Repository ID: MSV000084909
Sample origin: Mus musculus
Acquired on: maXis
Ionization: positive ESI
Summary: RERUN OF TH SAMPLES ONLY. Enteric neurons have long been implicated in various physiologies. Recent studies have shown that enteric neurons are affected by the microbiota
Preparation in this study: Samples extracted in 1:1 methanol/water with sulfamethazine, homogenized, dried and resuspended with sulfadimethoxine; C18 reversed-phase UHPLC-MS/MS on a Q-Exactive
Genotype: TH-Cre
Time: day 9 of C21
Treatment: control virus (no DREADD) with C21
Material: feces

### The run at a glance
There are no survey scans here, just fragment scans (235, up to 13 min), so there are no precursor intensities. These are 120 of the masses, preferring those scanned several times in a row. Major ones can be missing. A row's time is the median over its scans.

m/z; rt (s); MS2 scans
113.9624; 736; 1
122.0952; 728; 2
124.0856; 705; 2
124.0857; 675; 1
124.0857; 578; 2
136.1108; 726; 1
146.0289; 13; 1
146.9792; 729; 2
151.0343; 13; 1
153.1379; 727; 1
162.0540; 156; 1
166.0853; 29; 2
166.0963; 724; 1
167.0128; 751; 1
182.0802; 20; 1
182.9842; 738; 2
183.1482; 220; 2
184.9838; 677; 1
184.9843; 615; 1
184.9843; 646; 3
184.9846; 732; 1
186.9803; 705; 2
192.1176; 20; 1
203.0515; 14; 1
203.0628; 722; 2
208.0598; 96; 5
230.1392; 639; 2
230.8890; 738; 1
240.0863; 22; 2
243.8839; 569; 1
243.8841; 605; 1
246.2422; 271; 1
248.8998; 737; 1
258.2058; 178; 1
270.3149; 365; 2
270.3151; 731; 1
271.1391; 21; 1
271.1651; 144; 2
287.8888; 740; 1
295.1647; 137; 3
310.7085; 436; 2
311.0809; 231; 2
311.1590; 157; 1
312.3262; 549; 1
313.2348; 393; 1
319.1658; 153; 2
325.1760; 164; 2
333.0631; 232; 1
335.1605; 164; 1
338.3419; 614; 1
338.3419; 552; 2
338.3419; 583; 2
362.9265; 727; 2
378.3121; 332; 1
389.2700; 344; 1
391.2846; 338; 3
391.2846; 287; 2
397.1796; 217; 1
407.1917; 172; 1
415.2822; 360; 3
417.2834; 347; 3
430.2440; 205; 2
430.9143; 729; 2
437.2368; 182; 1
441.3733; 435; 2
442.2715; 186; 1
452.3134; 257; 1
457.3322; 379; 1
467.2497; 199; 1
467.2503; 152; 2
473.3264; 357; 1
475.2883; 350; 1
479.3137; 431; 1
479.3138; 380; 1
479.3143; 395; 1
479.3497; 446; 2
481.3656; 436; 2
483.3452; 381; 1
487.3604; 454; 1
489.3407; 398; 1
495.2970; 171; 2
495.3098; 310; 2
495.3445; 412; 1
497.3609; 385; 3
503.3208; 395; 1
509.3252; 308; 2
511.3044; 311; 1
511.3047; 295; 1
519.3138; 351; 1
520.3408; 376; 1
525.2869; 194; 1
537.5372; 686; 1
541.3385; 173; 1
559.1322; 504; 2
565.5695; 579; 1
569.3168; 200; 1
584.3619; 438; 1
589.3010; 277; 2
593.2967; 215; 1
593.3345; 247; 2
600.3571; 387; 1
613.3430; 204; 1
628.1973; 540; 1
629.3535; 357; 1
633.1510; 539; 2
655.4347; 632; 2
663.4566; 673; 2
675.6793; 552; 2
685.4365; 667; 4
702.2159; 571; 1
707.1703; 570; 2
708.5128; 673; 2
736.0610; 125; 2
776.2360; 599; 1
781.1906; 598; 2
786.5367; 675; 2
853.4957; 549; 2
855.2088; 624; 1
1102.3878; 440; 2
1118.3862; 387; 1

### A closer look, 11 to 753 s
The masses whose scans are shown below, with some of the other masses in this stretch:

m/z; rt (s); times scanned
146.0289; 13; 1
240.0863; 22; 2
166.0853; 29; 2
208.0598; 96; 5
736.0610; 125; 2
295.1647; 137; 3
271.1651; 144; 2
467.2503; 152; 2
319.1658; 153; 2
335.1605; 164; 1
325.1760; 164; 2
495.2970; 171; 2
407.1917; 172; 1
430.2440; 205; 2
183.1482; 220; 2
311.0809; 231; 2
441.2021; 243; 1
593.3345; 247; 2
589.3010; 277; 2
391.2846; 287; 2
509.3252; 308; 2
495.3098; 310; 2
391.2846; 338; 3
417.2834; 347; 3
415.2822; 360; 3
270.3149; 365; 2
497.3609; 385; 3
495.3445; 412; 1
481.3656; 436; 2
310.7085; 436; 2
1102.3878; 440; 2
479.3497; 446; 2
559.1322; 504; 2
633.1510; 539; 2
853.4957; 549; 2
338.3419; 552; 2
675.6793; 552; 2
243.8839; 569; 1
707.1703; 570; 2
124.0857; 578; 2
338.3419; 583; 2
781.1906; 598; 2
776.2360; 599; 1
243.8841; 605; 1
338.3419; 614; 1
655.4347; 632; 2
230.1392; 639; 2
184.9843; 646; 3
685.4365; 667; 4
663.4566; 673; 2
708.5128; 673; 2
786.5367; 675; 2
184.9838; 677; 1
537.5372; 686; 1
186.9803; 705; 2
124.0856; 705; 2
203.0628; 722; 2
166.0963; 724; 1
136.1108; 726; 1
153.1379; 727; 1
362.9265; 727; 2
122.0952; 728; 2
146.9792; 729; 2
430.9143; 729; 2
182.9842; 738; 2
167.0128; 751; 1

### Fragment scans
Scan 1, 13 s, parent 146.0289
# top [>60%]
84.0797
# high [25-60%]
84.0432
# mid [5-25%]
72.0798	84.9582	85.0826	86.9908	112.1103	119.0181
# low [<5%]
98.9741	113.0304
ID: Not annotated.

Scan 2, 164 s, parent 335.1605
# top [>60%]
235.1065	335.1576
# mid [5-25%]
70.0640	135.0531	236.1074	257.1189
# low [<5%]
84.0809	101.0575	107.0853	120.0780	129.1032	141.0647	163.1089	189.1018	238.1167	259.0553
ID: By mass alone: 141.0647 C6H9N2O2+, 70.0640 C4H8N+.

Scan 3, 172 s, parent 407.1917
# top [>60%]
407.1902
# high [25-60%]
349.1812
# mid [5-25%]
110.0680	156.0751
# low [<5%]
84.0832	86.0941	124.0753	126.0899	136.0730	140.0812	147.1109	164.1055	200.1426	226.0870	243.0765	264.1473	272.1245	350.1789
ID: By mass alone: 164.1055 C10H14NO+, 156.0751 C6H10N3O2+, 147.1109 C6H15N2O2+, 124.0753 C7H10NO+.

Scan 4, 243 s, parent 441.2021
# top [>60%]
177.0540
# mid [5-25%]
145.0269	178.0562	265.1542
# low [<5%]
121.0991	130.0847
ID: Likely Diferuloyl putrescine, COc1cc(C=CC(=O)NCCCCNC(=O)C=Cc2ccc(O)c(OC)c2)ccc1O (C24H28N2O6, [M+H]+). A better scan would help confirm this. Confidence 0.80.
Candidates for C24H28N2O6 [M+H]+, with the chance of each:
0.80 Diferuloyl putrescine, COc1cc(C=CC(=O)NCCCCNC(=O)C=Cc2ccc(O)c(OC)c2)ccc1O
0.20 other

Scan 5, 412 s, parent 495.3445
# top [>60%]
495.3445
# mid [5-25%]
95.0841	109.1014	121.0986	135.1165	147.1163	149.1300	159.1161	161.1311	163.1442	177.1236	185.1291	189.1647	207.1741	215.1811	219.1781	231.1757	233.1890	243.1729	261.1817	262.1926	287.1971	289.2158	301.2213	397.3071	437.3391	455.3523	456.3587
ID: By mass alone: 161.1311 C12H17+, 159.1161 C12H15+, 95.0841 C7H11+.

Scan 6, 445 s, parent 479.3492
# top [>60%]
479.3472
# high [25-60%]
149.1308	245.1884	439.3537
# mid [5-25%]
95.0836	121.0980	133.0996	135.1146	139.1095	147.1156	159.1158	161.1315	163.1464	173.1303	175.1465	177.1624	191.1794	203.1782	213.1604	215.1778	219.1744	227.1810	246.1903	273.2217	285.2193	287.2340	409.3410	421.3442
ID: By mass alone: 173.1303 C13H17+, 163.1464 C12H19+, 161.1315 C12H17+, 159.1158 C12H15+, 149.1308 C11H17+.

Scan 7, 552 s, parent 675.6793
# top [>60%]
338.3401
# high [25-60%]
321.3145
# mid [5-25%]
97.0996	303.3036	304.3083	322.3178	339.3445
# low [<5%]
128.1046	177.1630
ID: Ion formula C44H87N2O2+; adduct and structure open. A better scan would help confirm this. Confidence 0.97.

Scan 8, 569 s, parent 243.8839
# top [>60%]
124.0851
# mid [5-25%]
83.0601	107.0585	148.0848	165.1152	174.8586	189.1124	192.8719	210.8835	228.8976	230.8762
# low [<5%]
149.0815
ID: Not annotated.

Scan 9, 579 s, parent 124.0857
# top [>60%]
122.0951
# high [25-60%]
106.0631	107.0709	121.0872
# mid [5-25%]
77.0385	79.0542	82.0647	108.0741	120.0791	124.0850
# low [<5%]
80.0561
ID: By mass alone: 82.0647 C5H8N+, 79.0542 C6H7+, 77.0385 C6H5+.

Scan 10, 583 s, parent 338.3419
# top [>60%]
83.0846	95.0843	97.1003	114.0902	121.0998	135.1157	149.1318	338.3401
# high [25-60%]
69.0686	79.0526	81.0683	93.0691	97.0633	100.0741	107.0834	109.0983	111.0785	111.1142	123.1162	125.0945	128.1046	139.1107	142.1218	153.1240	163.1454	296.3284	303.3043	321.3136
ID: Losses from the precursor: C2H2O to 296.3284. Likely formula C22H43NO ([M+H]+, ion C22H44NO+). Confidence 0.95. Class: Fatty Acyls.

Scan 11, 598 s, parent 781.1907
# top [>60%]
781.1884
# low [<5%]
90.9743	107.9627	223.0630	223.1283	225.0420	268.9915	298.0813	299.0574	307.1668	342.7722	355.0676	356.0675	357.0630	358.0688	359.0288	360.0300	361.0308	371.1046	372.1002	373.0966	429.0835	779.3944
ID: Likely siloxane background ion. A better scan would help confirm this. Confidence 0.93.

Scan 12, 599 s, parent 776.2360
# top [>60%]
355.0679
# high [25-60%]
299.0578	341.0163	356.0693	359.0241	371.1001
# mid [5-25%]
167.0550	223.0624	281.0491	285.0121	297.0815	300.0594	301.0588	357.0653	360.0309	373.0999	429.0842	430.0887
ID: Likely siloxane background ion. Confidence 0.95.

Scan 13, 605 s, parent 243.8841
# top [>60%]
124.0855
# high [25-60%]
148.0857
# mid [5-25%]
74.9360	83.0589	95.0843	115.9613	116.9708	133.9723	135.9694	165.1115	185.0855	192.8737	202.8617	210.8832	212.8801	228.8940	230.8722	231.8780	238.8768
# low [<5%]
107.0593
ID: No confident match or formula.

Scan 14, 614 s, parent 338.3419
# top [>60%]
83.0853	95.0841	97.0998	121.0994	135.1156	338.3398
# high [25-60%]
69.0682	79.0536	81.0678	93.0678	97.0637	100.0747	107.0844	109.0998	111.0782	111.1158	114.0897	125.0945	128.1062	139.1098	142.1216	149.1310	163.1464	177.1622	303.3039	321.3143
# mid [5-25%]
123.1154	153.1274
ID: Fragment formulas: 149.1310 C11H17+, 135.1156 C10H15+, 121.0994 C9H13+, 97.0998 C7H13+, 95.0841 C7H11+, 83.0853 C6H11+. Likely formula C22H43NO ([M+H]+, ion C22H44NO+). Confidence 0.96.

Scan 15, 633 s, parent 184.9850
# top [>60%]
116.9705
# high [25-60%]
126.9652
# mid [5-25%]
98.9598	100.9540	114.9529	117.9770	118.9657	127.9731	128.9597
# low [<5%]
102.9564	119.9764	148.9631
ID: Likely inorganic or metal-containing ion. Confidence 0.80.

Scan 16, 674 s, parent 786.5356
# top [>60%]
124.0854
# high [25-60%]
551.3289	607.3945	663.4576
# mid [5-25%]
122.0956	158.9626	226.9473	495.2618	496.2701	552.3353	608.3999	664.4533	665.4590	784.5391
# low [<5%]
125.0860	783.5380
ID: By mass alone: 124.0854 C6H10N3+, 122.0956 C8H12N+.

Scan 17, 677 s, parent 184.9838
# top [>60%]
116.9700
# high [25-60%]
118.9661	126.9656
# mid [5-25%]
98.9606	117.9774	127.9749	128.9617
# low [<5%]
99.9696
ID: Likely inorganic or metal-containing ion. Confidence 0.80.

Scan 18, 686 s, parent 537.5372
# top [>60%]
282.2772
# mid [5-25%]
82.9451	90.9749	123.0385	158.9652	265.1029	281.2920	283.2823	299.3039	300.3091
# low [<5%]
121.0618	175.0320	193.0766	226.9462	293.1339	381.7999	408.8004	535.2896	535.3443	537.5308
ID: [M+H]+ of C34H68N2O2; a weak lead is N-[2-(hexadecanoylamino)ethyl]hexadecanamide, CCCCCCCCCCCCCCCC(=O)NCCNC(=O)CCCCCCCCCCCCCCC or something close to it. A better scan would help confirm this. Confidence 0.53.

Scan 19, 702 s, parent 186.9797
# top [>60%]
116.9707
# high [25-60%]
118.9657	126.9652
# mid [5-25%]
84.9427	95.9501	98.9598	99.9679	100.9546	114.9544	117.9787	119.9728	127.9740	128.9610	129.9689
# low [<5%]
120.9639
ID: Likely inorganic or metal-containing ion. Confidence 0.80.

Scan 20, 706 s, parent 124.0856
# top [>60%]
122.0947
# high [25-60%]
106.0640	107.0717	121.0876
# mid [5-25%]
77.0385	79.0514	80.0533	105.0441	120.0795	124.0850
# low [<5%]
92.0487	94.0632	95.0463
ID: By mass alone: 77.0385 C6H5+.

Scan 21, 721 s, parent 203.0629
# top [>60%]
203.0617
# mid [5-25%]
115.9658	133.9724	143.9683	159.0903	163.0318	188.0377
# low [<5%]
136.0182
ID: Peaks explained: 163.0318 C8H7N2S+, 159.0903 C10H11N2+. Likely formula C11H10N2S ([M+H]+, ion C11H11N2S+). Confidence 0.80.

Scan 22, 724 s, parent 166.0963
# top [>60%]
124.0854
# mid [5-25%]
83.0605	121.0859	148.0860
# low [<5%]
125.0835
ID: Losses from the precursor: C2H2O to 124.0854. By mass alone: 124.0854 C6H10N3+.

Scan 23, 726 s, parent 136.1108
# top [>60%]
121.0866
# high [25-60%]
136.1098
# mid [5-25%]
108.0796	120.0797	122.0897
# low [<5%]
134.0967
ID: By mass alone: 120.0797 C8H10N+, 108.0796 C7H10N+. Commonly read as 120.0797 (phenylalanine immonium), though other structures fit.

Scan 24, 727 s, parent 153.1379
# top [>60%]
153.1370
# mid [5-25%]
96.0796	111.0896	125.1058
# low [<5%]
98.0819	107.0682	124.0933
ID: Losses from the precursor: C2H4 to 125.1058, C3H6 to 111.0896. Tentative composition C9H17N2+. A better scan would help confirm this. Confidence 0.83.

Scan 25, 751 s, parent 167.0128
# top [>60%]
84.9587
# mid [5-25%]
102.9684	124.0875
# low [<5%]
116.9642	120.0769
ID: Likely inorganic or metal-containing ion. Confidence 0.80.

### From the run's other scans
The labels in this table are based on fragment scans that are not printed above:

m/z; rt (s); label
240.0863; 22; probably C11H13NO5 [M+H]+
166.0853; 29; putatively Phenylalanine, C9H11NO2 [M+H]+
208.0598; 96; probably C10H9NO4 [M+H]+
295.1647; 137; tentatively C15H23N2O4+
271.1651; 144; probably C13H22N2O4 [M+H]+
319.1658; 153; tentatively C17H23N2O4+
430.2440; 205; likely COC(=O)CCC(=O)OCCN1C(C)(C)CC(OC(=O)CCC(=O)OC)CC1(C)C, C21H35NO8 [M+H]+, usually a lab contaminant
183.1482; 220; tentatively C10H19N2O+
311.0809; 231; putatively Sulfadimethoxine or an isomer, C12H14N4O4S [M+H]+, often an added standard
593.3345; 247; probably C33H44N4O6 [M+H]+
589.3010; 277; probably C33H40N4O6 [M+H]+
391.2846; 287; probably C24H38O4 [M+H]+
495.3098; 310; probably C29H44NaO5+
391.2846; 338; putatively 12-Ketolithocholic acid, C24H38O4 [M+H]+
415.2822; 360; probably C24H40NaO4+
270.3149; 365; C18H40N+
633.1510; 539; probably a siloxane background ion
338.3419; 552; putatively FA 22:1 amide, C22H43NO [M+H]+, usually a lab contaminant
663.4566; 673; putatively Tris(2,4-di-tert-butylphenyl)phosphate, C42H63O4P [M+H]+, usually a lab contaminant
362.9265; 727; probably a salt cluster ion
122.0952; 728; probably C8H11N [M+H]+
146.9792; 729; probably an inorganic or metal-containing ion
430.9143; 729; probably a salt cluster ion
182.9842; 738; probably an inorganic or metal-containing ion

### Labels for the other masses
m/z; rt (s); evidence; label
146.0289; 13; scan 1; not assigned
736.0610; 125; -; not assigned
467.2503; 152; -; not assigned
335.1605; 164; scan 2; not assigned
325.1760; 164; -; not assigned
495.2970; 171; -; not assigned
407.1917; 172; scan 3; not assigned
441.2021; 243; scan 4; likely Diferuloyl putrescine, C24H28N2O6 [M+H]+
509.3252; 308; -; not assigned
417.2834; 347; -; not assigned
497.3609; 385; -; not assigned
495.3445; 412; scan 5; not assigned
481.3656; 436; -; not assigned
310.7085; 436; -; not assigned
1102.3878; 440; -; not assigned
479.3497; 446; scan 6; not assigned
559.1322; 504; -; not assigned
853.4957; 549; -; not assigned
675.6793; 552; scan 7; probably C44H87N2O2+
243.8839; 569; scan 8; not assigned
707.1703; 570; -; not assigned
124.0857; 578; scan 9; not assigned
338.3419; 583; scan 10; probably C22H43NO [M+H]+
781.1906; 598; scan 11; probably a siloxane background ion
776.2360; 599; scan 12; probably a siloxane background ion
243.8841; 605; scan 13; not assigned
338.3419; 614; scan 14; probably C22H43NO [M+H]+
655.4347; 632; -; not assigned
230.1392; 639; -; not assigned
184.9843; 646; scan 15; probably an inorganic or metal-containing ion
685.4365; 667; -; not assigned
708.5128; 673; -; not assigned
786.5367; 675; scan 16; not assigned
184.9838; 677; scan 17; probably an inorganic or metal-containing ion
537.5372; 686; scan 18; tentatively N-[2-(hexadecanoylamino)ethyl]hexadecanamide or an isomer, C34H68N2O2 [M+H]+, usually a lab contaminant
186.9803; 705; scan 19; probably an inorganic or metal-containing ion
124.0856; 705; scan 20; not assigned
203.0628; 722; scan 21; probably C11H10N2S [M+H]+
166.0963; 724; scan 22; not assigned
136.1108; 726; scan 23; not assigned
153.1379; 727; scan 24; tentatively C9H17N2+
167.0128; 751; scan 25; probably an inorganic or metal-containing ion